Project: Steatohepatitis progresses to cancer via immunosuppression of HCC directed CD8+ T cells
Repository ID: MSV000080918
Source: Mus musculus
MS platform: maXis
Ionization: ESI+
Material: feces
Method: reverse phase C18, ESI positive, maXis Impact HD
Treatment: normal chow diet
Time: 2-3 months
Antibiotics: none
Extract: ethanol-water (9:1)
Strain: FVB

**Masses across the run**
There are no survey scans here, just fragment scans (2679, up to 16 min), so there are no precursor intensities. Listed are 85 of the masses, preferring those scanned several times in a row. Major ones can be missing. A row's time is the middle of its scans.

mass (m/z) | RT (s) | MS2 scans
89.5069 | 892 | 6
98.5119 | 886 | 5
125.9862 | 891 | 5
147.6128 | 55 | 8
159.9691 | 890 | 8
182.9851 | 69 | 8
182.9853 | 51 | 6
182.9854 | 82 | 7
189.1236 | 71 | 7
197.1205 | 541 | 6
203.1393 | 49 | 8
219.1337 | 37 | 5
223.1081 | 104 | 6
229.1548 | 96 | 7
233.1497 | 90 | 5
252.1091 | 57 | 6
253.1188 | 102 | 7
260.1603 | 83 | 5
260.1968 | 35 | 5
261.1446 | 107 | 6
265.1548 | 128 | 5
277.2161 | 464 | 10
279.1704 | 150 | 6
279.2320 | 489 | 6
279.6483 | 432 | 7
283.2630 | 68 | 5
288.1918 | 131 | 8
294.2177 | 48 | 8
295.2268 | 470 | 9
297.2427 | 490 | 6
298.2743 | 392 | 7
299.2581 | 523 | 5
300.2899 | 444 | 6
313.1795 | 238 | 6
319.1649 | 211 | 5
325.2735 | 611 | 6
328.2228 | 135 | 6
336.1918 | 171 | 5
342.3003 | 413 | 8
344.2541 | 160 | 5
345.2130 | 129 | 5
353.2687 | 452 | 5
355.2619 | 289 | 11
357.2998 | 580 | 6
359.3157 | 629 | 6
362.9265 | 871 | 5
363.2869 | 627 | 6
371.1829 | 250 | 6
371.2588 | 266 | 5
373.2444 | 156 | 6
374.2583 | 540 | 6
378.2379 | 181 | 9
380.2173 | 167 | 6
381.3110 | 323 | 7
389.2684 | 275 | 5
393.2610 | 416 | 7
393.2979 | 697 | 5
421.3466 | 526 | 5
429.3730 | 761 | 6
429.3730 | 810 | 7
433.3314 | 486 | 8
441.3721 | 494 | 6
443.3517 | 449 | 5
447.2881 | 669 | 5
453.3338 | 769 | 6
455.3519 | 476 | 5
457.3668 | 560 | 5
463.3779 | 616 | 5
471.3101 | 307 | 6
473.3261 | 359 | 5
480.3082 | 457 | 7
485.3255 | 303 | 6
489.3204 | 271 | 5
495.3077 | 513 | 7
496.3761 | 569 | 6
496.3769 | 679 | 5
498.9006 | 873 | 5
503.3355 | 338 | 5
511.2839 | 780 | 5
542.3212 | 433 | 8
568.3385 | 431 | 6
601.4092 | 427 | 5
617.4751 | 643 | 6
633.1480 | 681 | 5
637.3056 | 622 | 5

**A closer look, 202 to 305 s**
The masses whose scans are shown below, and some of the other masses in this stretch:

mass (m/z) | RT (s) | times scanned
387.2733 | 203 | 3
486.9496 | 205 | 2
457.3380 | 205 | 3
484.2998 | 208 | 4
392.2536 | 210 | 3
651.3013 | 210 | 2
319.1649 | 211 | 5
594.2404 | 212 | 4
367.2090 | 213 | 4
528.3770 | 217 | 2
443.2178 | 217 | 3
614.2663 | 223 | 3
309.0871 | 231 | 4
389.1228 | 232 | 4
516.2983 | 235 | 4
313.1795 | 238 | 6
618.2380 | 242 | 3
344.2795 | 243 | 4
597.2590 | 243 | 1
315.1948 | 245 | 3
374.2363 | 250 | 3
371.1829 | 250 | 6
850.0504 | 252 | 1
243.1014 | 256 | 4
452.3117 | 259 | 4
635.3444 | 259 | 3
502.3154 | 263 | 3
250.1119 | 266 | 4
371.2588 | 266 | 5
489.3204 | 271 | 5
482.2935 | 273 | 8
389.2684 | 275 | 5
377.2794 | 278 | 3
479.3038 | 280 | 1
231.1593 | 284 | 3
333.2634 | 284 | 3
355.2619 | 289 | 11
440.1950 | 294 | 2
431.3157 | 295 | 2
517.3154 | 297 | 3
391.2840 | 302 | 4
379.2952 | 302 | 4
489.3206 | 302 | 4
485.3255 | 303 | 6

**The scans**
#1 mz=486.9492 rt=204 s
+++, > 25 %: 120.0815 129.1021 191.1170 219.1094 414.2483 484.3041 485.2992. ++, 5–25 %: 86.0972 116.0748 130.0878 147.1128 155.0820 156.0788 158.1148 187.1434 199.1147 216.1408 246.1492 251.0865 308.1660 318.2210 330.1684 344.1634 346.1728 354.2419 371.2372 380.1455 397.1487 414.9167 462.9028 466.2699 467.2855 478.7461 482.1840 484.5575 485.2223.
Low-mass fragments fit 147.1128 C6H15N2O2+, 129.1021 C6H13N2O+.

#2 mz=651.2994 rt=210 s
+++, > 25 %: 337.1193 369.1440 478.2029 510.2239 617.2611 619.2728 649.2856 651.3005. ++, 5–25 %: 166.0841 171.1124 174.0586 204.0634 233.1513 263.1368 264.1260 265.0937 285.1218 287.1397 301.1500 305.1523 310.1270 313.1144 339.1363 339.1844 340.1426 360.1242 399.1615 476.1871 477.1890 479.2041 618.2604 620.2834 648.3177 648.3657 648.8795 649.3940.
Ion C34H43N4O9+, likely [M+H]+ of C34H42N4O9; structure open. This scan alone may not settle the call.
Peaks:
  651.3005 C34H43N4O9+ (precursor)
  620.2834 C33H40N4O8+•
  619.2728 C33H39N4O8+ (loss of CH4O)
  617.2611 C33H37N4O8+
  510.2239 C27H32N3O7+
  478.2029 C31H28NO4+
  477.1890 C28H29O7+
  476.1871 C31H26NO4+
  399.1615 C17H25N3O8+•
  369.1440 C20H21N2O5+
  360.1242 C22H18NO4+
  339.1844 C24H23N2+
  337.1193 C19H17N2O4+
  313.1144 C12H17N4O6+
  305.1523 C21H21O2+
  287.1397 C16H19N2O3+
  285.1218 C16H17N2O3+
  265.0937 C11H13N4O4+
  264.1260 C17H16N2O+•
  233.1513 C13H19N3O+•
  171.1124 C8H15N2O2+
Chance of each structure for C34H42N4O9 [M+H]+:
  COC(=O)C1C(=O)c2c([nH]c(CC3NC(=O)C(C)=C3CCO)c2C)C1c1[nH]c(CC2NC(=O)C(CCO)=C2C)c(C)c1CCC(=O)O (in silico) (0.12)
  something else (0.88)

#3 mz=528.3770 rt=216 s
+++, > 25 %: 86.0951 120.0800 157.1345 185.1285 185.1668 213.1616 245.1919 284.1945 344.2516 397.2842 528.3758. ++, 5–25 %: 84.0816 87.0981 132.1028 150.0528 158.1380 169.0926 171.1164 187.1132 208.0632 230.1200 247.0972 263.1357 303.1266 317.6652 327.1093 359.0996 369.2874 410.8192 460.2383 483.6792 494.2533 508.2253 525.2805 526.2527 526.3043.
Low-mass fragments fit 171.1164 C13H15+, 120.0800 C8H10N+. Commonly read as 120.0800 (phenylalanine immonium), though other structures fit.

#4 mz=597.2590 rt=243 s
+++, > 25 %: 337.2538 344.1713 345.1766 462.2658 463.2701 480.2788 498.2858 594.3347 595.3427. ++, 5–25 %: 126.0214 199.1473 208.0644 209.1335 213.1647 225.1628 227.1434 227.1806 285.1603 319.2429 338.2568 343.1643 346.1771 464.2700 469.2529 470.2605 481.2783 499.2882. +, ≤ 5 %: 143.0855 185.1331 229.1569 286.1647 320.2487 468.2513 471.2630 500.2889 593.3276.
Composition C26H46NO10S2+; not identified further. The selected precursor is its M+1 isotope peak.

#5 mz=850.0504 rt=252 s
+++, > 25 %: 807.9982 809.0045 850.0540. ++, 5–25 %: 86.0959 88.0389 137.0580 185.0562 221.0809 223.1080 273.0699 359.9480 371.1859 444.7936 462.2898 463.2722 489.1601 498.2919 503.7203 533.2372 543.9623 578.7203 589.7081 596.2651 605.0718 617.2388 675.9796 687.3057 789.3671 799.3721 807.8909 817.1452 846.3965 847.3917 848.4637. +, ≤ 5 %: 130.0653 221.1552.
Low-mass fragments fit 88.0389 C3H6NO2+, 86.0959 C5H12N+.

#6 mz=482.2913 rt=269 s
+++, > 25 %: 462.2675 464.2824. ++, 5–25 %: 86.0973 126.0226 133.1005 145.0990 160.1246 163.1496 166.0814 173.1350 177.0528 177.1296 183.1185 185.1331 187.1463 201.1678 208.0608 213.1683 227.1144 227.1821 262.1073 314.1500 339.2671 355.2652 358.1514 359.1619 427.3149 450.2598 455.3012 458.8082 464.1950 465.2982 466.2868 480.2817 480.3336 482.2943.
Low-mass fragments fit 133.1005 C10H13+. Ranked ion formulas (unconfirmed): C26H44NO5S+, score 0.32.

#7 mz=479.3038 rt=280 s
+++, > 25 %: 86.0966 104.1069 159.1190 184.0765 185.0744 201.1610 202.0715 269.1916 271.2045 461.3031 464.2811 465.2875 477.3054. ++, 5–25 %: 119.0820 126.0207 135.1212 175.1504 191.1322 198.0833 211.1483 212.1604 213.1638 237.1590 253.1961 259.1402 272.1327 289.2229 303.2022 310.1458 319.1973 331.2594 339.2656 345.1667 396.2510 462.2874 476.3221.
Low-mass fragments fit 104.1069 C5H14NO+, 86.0966 C5H12N+. Commonly read as 104.1069 (choline), 86.0966 (leucine or isoleucine immonium), though other structures fit.

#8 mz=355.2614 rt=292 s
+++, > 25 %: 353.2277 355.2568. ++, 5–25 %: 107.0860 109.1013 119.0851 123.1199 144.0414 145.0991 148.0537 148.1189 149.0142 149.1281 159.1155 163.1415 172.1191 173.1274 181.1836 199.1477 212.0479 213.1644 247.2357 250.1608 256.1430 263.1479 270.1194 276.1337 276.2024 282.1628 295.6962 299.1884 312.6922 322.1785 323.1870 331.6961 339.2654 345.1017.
Low-mass fragments fit 149.1281 C6H17N2O2+, 119.0851 C9H11+, 109.1013 C8H13+, 107.0860 C8H11+.

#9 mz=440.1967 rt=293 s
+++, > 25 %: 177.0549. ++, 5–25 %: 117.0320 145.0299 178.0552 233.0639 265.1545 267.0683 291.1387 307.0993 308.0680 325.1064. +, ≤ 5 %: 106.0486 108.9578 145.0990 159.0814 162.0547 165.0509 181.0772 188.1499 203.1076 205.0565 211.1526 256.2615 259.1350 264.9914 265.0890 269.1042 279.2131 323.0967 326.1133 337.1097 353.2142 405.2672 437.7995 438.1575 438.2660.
Ion formula probably C27H26N3O3+.
Peaks:
  307.0993 C22H13NO+•
  291.1387 C20H19O2+
  177.0549 C10H9O3+
  162.0547 C9H8NO2+

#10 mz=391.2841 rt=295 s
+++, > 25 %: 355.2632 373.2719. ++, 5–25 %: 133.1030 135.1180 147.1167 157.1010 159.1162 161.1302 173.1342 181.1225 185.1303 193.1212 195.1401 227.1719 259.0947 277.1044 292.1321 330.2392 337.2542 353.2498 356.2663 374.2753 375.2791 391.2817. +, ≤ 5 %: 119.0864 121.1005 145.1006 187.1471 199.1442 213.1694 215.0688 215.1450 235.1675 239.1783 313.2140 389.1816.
Composition C24H39O4+; not identified further. This scan alone may not settle the call.
Peaks:
  391.2817 C24H39O4+ (precursor)
  373.2719 C24H37O3+ (loss of H2O)
  355.2632 C24H35O2+ (loss of 2 H2O)
  193.1212 C12H17O2+
  187.1471 C14H19+
  181.1225 C11H17O2+
  159.1162 C12H15+
  157.1010 C12H13+
  147.1167 C11H15+
  145.1006 C11H13+
  121.1005 C9H13+

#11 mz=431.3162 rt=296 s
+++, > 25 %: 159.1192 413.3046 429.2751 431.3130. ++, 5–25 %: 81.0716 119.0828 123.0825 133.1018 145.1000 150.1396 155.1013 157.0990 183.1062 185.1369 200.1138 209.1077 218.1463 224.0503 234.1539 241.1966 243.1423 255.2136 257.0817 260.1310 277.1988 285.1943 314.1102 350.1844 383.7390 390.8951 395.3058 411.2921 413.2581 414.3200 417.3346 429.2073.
Composition C27H43O4+; not identified further. Some main peaks are unassigned, so the spectrum may be mixed.

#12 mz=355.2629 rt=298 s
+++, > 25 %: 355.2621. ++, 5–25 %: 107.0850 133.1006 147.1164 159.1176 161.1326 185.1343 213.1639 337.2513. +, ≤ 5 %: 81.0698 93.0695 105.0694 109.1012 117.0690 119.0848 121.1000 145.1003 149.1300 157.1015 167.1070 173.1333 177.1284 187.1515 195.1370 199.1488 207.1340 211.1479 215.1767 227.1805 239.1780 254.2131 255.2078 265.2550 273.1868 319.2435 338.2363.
Ion C24H35O2+, likely [M+H-2H2O]+ of C24H38O4; structure open. Class: Steroids and steroid derivatives.
Peaks:
  355.2621 C24H35O2+ (precursor)
  337.2513 C24H33O+ (loss of H2O)
  239.1780 C18H23+
  213.1639 C16H21+
  211.1479 C16H19+
  199.1488 C15H19+
  195.1370 C12H19O2+
  167.1070 C10H15O2+
  161.1326 C12H17+
  159.1176 C12H15+
  157.1015 C12H13+
  147.1164 C11H15+
  145.1003 C11H13+
  133.1006 C10H13+
  119.0848 C9H11+
  117.0690 C9H9+
  109.1012 C8H13+
  107.0850 C8H11+
  105.0694 C8H9+
  93.0695 C7H9+
  81.0698 C6H9+

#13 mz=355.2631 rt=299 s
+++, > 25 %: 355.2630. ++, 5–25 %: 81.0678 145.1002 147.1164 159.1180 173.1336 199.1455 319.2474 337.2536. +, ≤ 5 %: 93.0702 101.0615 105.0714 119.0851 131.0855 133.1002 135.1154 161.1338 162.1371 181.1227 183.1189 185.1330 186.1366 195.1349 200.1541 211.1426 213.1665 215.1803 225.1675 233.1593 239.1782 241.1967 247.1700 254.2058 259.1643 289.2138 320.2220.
Composition C24H35O2+; not identified further. May be an in-source fragment.

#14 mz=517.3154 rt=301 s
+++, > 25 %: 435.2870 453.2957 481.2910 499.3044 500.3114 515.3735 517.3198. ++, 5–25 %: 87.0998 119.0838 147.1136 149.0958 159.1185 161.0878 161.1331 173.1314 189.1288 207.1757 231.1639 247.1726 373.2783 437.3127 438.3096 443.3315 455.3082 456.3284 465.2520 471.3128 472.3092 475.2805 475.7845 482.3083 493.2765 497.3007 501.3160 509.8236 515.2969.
Neutral losses: H2O to 499.3044. Low-mass fragments fit 173.1314 C13H17+, 161.1331 C12H17+, 149.0958 C10H13O+.

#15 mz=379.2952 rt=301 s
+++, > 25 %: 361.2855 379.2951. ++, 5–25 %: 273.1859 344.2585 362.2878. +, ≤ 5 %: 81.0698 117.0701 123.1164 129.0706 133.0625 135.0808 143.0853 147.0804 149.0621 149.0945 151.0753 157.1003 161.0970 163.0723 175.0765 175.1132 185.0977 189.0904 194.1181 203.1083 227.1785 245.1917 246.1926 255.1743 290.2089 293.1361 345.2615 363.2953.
Ion formula probably C22H39N2O3+. This scan alone may not settle the call.
Peaks:
  379.2951 C22H39N2O3+ (precursor)
  361.2855 C22H37N2O2+ (loss of H2O)
  344.2585 C22H34NO2+ (loss of H2O + NH3)
  189.0904 C12H13O2+
  151.0753 C9H11O2+
  147.0804 C10H11O+

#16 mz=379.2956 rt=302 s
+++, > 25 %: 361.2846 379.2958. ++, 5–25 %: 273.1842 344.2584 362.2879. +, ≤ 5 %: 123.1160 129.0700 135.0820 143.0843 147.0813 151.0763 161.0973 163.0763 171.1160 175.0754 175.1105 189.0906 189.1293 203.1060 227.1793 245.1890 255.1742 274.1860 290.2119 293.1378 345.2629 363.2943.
Ion C22H39N2O3+, likely [M+H]+ of C22H38N2O3; structure open.
Peaks:
  379.2958 C22H39N2O3+ (precursor)
  361.2846 C22H37N2O2+ (loss of H2O)
  344.2584 C22H34NO2+ (loss of H2O + NH3)
  290.2119 C18H28NO2+ (loss of C4H11NO)
  245.1890 C17H25O+
  175.0754 C11H11O2+
  123.1160 C9H15+

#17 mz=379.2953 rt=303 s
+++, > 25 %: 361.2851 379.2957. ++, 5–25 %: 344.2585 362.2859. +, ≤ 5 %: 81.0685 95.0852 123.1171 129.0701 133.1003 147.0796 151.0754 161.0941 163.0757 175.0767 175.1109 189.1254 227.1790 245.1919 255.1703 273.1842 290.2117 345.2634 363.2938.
Ion C22H39N2O3+, likely [M+H]+ of C22H38N2O3; structure open.
Peaks:
  379.2957 C22H39N2O3+ (precursor)
  361.2851 C22H37N2O2+ (loss of H2O)
  344.2585 C22H34NO2+ (loss of H2O + NH3)
  290.2117 C18H28NO2+ (loss of C4H11NO)
  163.0757 C10H11O2+
  151.0754 C9H11O2+
  147.0796 C10H11O+
  129.0701 C10H9+

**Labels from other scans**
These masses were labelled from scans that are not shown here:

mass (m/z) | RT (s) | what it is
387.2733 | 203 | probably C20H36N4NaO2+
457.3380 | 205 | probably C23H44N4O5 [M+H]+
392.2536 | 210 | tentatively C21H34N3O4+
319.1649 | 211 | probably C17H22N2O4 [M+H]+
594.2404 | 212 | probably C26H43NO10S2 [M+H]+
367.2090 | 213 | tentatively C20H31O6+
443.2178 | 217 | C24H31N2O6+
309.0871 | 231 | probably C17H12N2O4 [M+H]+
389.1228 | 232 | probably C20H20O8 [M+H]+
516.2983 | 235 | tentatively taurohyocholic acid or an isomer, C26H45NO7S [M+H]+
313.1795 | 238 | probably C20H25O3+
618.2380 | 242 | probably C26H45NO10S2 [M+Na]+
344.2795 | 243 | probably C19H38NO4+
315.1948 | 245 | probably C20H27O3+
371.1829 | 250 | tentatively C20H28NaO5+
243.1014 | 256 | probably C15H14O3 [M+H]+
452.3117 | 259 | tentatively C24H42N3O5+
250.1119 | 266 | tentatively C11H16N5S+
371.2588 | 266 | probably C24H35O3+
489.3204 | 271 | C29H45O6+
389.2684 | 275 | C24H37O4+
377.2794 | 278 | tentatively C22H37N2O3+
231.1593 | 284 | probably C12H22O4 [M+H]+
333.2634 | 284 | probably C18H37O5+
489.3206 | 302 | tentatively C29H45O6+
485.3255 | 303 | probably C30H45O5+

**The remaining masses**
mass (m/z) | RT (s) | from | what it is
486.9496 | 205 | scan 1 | no label
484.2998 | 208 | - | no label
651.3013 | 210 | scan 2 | probably C34H42N4O9 [M+H]+
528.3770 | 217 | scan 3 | no label
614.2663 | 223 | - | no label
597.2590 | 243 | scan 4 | perhaps an isotope peak of C26H46NO10S2+
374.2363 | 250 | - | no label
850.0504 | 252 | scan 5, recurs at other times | no label (perhaps background, or a peak's tail)
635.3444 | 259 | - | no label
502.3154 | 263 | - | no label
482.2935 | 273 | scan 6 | no label
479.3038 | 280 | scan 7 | no label
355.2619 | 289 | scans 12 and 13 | probably C24H38O4 [M+H-2H2O]+
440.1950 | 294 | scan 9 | tentatively C27H26N3O3+
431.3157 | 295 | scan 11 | probably C27H43O4+ (the spectrum may be mixed)
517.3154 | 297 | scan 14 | no label
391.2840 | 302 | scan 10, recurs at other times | probably C24H39O4+ (perhaps background, or a peak's tail)
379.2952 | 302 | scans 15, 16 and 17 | probably C22H38N2O3 [M+H]+